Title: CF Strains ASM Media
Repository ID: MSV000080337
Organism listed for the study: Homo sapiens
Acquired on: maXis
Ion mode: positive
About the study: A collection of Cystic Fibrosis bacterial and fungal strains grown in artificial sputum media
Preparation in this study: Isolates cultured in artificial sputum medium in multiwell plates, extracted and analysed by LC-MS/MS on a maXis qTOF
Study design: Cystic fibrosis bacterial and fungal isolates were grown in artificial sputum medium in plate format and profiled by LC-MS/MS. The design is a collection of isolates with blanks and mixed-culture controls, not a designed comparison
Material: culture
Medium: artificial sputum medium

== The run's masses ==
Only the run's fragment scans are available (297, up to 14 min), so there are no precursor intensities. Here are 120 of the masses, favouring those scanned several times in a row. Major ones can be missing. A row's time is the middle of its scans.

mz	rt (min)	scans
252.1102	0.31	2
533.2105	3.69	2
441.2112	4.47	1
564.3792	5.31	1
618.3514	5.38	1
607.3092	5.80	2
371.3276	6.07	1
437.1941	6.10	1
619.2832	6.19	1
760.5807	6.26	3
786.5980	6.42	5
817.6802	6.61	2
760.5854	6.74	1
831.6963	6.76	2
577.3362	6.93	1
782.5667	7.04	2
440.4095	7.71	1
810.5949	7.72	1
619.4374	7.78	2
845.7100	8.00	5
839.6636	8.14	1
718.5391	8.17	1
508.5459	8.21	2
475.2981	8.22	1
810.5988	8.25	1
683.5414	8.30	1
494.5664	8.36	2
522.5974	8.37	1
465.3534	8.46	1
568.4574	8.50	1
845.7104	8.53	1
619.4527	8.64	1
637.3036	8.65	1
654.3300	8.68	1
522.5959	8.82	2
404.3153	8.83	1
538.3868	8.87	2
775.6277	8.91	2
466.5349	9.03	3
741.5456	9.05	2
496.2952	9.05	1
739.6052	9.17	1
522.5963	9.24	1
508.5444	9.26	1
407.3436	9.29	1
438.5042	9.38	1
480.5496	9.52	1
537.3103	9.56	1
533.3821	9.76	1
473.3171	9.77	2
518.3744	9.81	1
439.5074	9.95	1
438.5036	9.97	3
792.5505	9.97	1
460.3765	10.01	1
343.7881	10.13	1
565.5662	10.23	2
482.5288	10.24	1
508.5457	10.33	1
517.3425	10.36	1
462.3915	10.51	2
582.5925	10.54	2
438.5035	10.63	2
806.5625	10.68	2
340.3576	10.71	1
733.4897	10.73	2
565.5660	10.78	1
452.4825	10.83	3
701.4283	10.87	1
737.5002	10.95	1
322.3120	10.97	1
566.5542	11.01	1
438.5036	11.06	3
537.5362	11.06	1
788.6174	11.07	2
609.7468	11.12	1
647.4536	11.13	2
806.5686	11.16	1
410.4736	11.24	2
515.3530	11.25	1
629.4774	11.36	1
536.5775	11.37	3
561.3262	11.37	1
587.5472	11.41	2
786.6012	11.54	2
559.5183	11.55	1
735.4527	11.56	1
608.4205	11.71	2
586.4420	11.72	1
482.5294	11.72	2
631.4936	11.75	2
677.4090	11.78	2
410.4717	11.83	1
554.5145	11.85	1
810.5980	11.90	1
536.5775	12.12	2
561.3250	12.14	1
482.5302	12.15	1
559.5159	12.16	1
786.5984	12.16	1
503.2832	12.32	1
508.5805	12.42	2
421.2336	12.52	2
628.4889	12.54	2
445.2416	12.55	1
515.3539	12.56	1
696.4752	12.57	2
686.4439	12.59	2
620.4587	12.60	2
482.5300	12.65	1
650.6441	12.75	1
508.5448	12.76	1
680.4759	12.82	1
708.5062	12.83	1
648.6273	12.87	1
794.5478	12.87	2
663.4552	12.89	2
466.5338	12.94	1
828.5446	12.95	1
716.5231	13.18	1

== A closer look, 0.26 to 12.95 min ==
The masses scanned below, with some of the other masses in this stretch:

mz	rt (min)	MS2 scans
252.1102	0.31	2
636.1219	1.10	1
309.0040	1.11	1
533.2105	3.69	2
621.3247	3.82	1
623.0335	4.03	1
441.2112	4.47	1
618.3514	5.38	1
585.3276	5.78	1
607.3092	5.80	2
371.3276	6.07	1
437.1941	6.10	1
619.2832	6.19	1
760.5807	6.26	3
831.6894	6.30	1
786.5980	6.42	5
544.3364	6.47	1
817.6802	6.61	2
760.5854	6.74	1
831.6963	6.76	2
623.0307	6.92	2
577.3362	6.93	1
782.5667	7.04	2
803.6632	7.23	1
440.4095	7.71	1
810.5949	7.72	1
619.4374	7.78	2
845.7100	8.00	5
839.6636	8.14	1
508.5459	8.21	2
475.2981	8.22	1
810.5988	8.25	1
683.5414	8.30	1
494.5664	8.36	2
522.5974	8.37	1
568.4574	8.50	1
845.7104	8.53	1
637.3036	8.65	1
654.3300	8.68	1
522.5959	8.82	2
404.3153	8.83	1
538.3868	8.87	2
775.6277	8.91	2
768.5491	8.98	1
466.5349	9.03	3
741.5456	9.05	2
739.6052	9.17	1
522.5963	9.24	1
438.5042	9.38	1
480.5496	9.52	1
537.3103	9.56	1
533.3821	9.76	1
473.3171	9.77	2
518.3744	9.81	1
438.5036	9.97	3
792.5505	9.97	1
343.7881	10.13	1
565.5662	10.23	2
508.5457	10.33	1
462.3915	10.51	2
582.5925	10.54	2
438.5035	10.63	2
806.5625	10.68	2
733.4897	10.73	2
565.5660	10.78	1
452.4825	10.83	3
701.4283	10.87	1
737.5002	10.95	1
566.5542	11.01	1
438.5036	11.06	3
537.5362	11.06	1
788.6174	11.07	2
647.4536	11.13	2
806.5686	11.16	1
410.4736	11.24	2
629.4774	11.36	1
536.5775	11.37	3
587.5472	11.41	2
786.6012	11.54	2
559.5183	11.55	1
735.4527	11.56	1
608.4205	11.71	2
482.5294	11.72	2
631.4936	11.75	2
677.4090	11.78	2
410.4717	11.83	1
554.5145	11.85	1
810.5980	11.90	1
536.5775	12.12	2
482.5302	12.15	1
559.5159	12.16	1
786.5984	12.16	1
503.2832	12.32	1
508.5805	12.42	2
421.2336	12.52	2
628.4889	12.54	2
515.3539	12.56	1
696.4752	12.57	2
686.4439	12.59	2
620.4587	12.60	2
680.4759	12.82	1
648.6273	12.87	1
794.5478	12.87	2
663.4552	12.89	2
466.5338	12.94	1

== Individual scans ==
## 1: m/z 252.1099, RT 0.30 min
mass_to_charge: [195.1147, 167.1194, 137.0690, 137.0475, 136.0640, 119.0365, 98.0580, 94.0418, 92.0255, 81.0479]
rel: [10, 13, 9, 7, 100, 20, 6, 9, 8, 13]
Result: [M+H]+ of C10H13N5O3; best candidate, uncertain: Deoxyadenosine, Nc1ncnc2c1ncn2C1CC(O)C(CO)O1. Estimated probability 0.55.
Ranked candidates for C10H13N5O3 [M+H]+: Deoxyadenosine, Nc1ncnc2c1ncn2C1CC(O)C(CO)O1, p=0.55 | 5'-deoxyadenosine, CC1OC(n2cnc3c(N)ncnc32)C(O)C1O, p=0.04 | cordycepin, Nc1ncnc2c1ncn2C1OC(CO)CC1O, p=0.04 | none of these, p=0.37

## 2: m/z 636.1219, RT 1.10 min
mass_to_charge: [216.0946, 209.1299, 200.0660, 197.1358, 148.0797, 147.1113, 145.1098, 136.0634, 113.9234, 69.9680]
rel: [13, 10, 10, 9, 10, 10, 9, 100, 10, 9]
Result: Tentative composition C20H28N7O13P2+. Estimated probability 0.54.
Ranked candidates for C20H27N7O13P2 [M+H]+: Cc1cn(C2CC(O)C(COP(=O)(O)OC3CC(n4cnc5c(N)ncnc54)OC3COP(=O)(O)O)O2)c(=O)[nH]c1=O, p=0.38 | none of these, p=0.62

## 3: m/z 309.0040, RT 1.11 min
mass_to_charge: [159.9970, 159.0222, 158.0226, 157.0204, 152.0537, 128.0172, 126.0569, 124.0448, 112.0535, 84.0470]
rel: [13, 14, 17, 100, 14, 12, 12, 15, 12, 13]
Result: No confident formula. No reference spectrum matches.

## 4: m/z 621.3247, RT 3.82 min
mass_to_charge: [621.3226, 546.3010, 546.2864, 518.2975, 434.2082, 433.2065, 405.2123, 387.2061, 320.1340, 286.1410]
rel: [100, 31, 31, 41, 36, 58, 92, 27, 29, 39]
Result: No confident formula. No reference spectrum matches.

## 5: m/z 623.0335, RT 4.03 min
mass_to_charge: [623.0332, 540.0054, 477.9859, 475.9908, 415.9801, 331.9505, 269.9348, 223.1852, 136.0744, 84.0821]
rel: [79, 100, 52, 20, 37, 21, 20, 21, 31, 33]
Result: Small ions: 84.0821 C5H10N+. Commonly read as 84.0821 (lysine or pipecolate immonium), though other structures fit. No confident formula. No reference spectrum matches.

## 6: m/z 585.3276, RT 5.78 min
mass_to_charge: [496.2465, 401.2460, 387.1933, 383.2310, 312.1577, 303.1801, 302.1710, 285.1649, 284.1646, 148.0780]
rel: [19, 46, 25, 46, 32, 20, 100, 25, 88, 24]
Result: No confident formula. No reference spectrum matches.

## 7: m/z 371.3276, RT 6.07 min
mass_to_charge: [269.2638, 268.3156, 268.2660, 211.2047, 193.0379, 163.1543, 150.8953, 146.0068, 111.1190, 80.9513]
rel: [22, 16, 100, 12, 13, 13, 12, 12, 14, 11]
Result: Tentative composition C21H43N2O3+.

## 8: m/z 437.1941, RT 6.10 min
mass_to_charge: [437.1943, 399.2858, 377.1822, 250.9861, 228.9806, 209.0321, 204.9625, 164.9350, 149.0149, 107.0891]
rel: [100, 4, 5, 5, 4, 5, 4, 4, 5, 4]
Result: Tentative composition C24H30NaO6+. This scan alone may not settle the call.

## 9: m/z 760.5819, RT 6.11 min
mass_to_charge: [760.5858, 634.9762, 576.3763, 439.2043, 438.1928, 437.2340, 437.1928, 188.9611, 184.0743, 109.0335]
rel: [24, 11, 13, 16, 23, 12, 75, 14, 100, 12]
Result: PC 34:1, C42H82NO8P, [M+H]+; phosphatidylcholine by its class-specific fragments.

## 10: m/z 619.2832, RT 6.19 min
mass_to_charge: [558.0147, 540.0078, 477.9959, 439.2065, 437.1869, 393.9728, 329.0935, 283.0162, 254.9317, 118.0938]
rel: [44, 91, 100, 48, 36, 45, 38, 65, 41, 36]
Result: Tentative composition C27H49NaO12P+. Another ion of the same compound would help confirm this. Some main peaks are unassigned, so the spectrum may be mixed.

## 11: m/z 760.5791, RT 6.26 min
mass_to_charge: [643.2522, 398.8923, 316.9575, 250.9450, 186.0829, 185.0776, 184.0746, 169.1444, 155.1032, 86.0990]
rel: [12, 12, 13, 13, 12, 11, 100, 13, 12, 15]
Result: The ion is C42H83NO8P+. This scan alone may not settle the call.

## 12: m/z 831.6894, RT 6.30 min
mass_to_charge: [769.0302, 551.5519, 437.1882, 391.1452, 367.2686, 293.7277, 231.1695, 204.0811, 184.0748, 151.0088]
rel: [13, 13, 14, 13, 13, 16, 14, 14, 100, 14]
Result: Tentative composition C47H96N2O7P+. This scan alone may not settle the call.

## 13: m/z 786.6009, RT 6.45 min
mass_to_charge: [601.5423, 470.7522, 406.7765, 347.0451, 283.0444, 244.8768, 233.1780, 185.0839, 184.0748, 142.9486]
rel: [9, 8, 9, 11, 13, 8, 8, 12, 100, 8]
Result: Fragments are those of a phosphatidylcholine. Mass fits PC 36:2, C44H84NO8P, as [M+H]+.

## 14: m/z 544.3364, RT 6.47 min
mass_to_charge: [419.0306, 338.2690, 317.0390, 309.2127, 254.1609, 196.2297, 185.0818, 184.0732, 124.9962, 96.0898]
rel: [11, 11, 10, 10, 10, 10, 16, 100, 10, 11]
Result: Tentative composition C28H51NO7P+. This scan alone may not settle the call. Estimated probability 0.89.

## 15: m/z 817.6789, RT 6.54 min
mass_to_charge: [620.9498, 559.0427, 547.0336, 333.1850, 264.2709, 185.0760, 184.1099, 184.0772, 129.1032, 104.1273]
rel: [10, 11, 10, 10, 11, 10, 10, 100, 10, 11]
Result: Probably PC O-38:2, C46H90NO7P, as [M+NH4]+. Estimated probability 0.74.

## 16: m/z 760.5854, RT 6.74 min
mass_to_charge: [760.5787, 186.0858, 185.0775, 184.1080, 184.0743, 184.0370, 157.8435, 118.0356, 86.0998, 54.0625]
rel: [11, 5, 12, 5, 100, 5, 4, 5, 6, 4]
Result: PC 34:1, C42H82NO8P, [M+H]+; phosphatidylcholine by its class-specific fragments.

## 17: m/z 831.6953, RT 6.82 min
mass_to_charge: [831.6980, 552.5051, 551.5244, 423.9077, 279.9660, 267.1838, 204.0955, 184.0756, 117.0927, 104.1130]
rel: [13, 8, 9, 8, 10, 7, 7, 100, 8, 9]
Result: Tentatively the lipid SM 42:0;O4 (C47H97N2O8P, [M+H-H2O]+). Estimated probability 0.57.

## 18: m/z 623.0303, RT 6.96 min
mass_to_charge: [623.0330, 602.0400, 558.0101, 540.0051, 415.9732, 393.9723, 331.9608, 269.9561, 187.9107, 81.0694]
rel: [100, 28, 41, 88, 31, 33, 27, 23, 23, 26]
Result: No confident formula. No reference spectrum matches.

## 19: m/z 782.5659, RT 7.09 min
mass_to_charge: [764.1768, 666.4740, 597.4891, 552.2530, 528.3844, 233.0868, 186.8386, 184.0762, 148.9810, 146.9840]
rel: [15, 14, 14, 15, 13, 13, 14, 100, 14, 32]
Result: Tentatively the lipid PC 36:4 (C44H80NO8P, [M+H]+). Estimated probability 0.57.

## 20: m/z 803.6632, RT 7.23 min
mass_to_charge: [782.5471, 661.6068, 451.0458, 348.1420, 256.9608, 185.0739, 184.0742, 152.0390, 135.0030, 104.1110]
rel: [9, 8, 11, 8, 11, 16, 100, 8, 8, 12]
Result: Probably SM 40:0;O4, C45H93N2O8P, as [M+H-H2O]+. Estimated probability 0.74.

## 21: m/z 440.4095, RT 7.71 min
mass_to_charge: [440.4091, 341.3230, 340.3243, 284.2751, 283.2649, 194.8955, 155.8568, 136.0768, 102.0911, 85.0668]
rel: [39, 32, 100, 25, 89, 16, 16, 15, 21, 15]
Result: Tentative composition C27H54NO3+.

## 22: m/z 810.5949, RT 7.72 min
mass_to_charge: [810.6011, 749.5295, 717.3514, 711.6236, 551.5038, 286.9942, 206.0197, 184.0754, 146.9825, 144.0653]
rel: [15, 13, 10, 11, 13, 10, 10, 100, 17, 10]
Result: Tentative composition C46H85NO8P+. Estimated probability 0.57.

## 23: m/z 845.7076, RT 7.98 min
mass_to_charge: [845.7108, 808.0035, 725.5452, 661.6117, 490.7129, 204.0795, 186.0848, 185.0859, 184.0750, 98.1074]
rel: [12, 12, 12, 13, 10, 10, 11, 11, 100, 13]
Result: Probably PC O-40:2, C48H94NO7P, as [M+NH4]+. Estimated probability 0.74.

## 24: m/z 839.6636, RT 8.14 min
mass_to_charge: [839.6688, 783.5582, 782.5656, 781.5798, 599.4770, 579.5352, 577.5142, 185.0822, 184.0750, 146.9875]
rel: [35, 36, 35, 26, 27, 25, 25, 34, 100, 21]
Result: Tentative composition C46H93N2NaO7P+. Another ion of the same compound would help confirm this. Estimated probability 0.71.

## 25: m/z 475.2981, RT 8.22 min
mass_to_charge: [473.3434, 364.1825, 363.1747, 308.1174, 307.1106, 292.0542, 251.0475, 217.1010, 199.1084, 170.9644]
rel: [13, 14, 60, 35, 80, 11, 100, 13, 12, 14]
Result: [M+H]+ of C28H43O4P; best candidate, uncertain: bis(2,4-ditert-butylphenyl) hydrogen phosphate, CC(C)(C)c1ccc(OP(=O)(O)Oc2ccc(C(C)(C)C)cc2C(C)(C)C)c(C(C)(C)C)c1. Estimated probability 0.66. Class: Organic phosphoric acids and derivatives.
Ranked candidates for C28H43O4P [M+H]+: bis(2,4-ditert-butylphenyl) hydrogen phosphate, CC(C)(C)c1ccc(OP(=O)(O)Oc2ccc(C(C)(C)C)cc2C(C)(C)C)c(C(C)(C)C)c1, p=0.66 | none of these, p=0.34

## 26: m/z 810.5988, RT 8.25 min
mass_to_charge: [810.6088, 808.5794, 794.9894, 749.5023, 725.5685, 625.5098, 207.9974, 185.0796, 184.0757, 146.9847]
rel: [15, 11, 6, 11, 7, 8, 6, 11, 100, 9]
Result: Probably PC 38:4, C46H84NO8P, as [M+H]+. Estimated probability 0.79.

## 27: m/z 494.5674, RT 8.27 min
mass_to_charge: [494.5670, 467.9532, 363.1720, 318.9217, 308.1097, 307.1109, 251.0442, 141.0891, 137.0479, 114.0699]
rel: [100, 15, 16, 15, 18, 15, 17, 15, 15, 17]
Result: Tentative composition C34H72N+. This scan alone may not settle the call. Some main peaks are unassigned, so the spectrum may be mixed.

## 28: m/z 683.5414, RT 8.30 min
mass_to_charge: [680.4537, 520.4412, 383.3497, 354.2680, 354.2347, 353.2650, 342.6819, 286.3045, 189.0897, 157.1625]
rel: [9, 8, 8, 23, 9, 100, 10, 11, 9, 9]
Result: Tentative composition C38H76NaO8+. This scan alone may not settle the call. Estimated probability 0.85.

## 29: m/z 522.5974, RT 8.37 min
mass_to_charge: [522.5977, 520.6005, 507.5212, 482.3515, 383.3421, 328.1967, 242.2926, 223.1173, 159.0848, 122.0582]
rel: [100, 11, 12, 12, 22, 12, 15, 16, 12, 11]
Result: Tentative composition C36H76N+. Some main peaks are unassigned, so the spectrum may be mixed.

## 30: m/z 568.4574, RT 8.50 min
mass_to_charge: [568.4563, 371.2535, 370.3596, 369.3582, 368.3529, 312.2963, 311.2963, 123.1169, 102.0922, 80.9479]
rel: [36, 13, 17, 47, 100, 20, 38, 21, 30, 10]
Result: Tentative composition C33H62NO6+. This scan alone may not settle the call. Estimated probability 0.69.

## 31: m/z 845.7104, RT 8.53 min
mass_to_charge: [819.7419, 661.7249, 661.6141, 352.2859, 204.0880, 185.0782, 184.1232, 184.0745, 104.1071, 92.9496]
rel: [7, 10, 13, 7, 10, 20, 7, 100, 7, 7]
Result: Probably SM 43:1;O3, C48H98N2O7P, as [M]+. Estimated probability 0.74.

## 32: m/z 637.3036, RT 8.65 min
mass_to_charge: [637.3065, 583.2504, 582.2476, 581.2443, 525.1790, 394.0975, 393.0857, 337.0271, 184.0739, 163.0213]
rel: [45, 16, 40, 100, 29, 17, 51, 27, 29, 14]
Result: Losses from the precursor: C4H8 to 581.2443. Tentative composition C23H46N6NaO13+. Estimated probability 0.66.
Ranked candidates for C23H46N6O13 [M+Na]+: Neomycin, NCC1OC(OC2C(CO)OC(OC3C(O)C(N)CC(N)C3OC3OC(CN)C(O)C(O)C3N)C2O)C(N)C(O)C1O, p=0.24 | none of these, p=0.76

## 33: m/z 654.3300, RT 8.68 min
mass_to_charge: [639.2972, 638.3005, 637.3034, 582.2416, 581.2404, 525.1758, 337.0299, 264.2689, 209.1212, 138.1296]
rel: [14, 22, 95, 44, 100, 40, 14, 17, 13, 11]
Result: Losses from the precursor: NH3 to 637.3034. Tentative composition C33H54NO8P2+. This spectrum alone may not be enough to confirm it. Estimated probability 0.58.

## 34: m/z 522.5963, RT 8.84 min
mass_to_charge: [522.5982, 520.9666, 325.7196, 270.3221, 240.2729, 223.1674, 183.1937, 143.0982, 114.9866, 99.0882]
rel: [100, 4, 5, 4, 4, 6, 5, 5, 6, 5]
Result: Tentative composition C36H76N+.

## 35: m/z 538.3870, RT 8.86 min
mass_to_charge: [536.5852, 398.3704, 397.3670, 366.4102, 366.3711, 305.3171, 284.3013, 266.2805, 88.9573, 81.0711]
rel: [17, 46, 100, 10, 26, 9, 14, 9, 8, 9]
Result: Lipid: LPE 22:0 (C27H56NO7P, [M+H]+). The spectrum gives chain length, not branching or attachment site.

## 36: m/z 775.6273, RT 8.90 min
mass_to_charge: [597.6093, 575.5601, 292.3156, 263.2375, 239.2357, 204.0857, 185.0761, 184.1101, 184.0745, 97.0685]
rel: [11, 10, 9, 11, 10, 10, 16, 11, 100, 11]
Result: Tentative composition C43H88N2O7P+.

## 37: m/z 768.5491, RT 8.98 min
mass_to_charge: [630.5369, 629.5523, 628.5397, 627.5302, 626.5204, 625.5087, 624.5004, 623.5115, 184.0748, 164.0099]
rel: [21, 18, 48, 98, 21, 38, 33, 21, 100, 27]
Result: Losses from the precursor: C2H8NO4P to 627.5302. Tentative composition C43H79NO8P+. Estimated probability 0.57.

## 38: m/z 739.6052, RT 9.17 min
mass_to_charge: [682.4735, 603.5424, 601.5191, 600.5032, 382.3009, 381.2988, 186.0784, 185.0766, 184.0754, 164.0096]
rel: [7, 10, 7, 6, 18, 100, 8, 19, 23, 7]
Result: The ion is C42H84NaO8+. This scan alone may not settle the call. Estimated probability 0.94.

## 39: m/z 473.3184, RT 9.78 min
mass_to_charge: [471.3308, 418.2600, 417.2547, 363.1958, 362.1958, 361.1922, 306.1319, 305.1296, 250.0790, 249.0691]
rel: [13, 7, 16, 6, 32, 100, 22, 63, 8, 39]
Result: Ion C29H46O3P+, likely [M+H]+ of C29H45O3P; structure open. Estimated probability 0.91. Class: Benzene and substituted derivatives.
Ranked candidates for C29H45O3P [M+H]+: CC(C)(C)c1ccc(OP(C)(=O)Oc2ccc(C(C)(C)C)cc2C(C)(C)C)c(C(C)(C)C)c1, p=0.25 | bis(2,4-ditert-butylphenyl) methyl phosphite, COP(Oc1ccc(C(C)(C)C)cc1C(C)(C)C)Oc1ccc(C(C)(C)C)cc1C(C)(C)C, p=0.14 | Cc1cc(C(C)(C)C)c(OP(O)Oc2ccc(C(C)(C)C)cc2C(C)(C)C)c(C(C)(C)C)c1, p=0.11 | none of these, p=0.50

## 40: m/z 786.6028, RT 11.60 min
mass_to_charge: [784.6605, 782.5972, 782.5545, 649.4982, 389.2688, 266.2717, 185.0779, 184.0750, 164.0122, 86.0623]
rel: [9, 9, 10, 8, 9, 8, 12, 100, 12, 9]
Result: The ion is C44H85NO8P+. Estimated probability 0.98. Class: Glycerophospholipids.

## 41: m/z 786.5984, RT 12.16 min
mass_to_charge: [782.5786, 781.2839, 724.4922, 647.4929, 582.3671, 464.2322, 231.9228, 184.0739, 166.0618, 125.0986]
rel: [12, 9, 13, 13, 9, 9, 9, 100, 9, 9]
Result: phosphatidylcholine; PC 36:2; C44H84NO8P; [M+H]+. Only the total of carbons and double bonds is known.

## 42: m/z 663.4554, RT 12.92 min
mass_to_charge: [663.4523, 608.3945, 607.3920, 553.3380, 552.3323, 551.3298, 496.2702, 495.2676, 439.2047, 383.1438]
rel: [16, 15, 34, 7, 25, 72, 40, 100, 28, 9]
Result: C42H63O4P, seen as [M+H]+. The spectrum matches Tris(2,4-di-tert-butylphenyl)phosphate, CC(C)(C)c1cc(C(C)(C)C)ccc1OP(=O)(Oc1ccc(C(C)(C)C)cc1C(C)(C)C)Oc1ccc(C(C)(C)C)cc1C(C)(C)C (MSI level 2). Belongs to Organic phosphoric acids and derivatives.

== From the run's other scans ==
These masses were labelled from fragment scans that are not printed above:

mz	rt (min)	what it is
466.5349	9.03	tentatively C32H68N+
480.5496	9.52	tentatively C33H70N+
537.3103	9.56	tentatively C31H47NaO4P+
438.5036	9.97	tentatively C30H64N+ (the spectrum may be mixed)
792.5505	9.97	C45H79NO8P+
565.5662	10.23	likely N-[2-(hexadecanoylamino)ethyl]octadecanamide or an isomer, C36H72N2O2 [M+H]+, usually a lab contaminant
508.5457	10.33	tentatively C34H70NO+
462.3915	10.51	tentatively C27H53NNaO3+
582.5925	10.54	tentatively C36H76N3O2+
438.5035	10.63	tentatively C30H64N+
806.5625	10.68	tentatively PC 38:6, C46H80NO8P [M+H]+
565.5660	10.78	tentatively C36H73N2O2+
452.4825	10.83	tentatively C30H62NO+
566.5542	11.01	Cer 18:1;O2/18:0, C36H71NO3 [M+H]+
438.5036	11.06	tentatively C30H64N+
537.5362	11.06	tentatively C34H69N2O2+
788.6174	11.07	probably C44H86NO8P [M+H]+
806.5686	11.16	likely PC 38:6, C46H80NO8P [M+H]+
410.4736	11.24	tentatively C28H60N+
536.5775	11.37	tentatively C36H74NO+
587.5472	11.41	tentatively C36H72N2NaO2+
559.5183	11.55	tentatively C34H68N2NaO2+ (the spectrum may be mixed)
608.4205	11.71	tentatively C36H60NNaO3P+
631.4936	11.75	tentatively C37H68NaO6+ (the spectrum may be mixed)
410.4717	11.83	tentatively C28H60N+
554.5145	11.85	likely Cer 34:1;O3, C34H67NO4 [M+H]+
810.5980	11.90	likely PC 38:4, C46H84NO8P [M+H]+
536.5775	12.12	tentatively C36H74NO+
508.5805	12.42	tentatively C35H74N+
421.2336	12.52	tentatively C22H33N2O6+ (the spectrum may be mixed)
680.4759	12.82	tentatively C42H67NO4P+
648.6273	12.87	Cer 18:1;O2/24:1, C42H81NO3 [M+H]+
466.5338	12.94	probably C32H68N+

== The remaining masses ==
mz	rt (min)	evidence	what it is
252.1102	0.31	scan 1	tentatively Deoxyadenosine, C10H13N5O3 [M+H]+
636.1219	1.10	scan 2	tentatively C20H28N7O13P2+
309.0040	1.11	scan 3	not assigned
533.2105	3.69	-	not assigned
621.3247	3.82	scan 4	not assigned
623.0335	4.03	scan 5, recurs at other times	not assigned (perhaps background, or a peak's tail)
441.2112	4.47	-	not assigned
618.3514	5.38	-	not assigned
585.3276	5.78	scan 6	not assigned
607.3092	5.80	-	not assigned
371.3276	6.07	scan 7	tentatively C21H43N2O3+
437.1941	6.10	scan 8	tentatively C24H30NaO6+
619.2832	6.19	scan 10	tentatively C27H49NaO12P+ (the spectrum may be mixed)
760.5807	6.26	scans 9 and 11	PC 34:1, C42H82NO8P [M+H]+
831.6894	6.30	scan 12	tentatively C47H96N2O7P+
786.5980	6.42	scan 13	PC 36:2, C44H84NO8P [M+H]+
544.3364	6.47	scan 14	tentatively C28H51NO7P+
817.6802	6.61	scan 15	likely PC O-38:2, C46H90NO7P [M+NH4]+
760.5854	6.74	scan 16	PC 34:1, C42H82NO8P [M+H]+
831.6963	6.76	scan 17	tentatively SM 42:0;O4, C47H97N2O8P [M+H-H2O]+
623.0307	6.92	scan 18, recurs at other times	not assigned (perhaps background, or a peak's tail)
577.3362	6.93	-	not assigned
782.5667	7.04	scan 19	tentatively PC 36:4, C44H80NO8P [M+H]+
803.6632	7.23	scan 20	likely SM 40:0;O4, C45H93N2O8P [M+H-H2O]+
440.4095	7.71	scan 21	tentatively C27H54NO3+
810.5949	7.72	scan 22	tentatively C46H85NO8P+
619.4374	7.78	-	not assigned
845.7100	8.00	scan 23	likely PC O-40:2, C48H94NO7P [M+NH4]+
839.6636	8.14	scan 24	tentatively C46H93N2NaO7P+
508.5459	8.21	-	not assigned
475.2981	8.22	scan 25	tentatively bis(2,4-ditert-butylphenyl) hydrogen phosphate, C28H43O4P [M+H]+, usually a lab contaminant
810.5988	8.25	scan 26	likely PC 38:4, C46H84NO8P [M+H]+
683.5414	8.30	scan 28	tentatively C38H76NaO8+
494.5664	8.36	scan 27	tentatively C34H72N+ (the spectrum may be mixed)
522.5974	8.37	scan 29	tentatively C36H76N+ (the spectrum may be mixed)
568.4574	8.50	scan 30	tentatively C33H62NO6+
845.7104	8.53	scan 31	likely SM 43:1;O3, C48H98N2O7P [M]+
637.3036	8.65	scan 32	tentatively C23H46N6NaO13+
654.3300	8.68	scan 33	tentatively C33H54NO8P2+
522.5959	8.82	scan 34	tentatively C36H76N+
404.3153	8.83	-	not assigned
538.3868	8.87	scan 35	LPE 22:0, C27H56NO7P [M+H]+
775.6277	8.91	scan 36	tentatively C43H88N2O7P+
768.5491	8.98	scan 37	tentatively C43H79NO8P+
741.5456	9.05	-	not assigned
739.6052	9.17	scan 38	probably C42H84NaO8+
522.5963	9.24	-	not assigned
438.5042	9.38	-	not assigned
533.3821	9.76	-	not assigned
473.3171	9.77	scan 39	probably C29H45O3P [M+H]+
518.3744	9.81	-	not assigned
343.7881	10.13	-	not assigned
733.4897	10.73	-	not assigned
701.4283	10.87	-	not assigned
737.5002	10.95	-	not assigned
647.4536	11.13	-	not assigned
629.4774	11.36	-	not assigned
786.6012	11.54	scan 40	C44H85NO8P+
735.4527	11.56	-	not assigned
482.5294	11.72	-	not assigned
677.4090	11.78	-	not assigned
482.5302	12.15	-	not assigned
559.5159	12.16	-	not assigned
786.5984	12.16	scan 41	PC 36:2, C44H84NO8P [M+H]+
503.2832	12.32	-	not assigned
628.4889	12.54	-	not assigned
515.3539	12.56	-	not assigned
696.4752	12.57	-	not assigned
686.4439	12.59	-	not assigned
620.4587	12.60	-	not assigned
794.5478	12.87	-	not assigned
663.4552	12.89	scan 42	putatively Tris(2,4-di-tert-butylphenyl)phosphate, C42H63O4P [M+H]+, usually a lab contaminant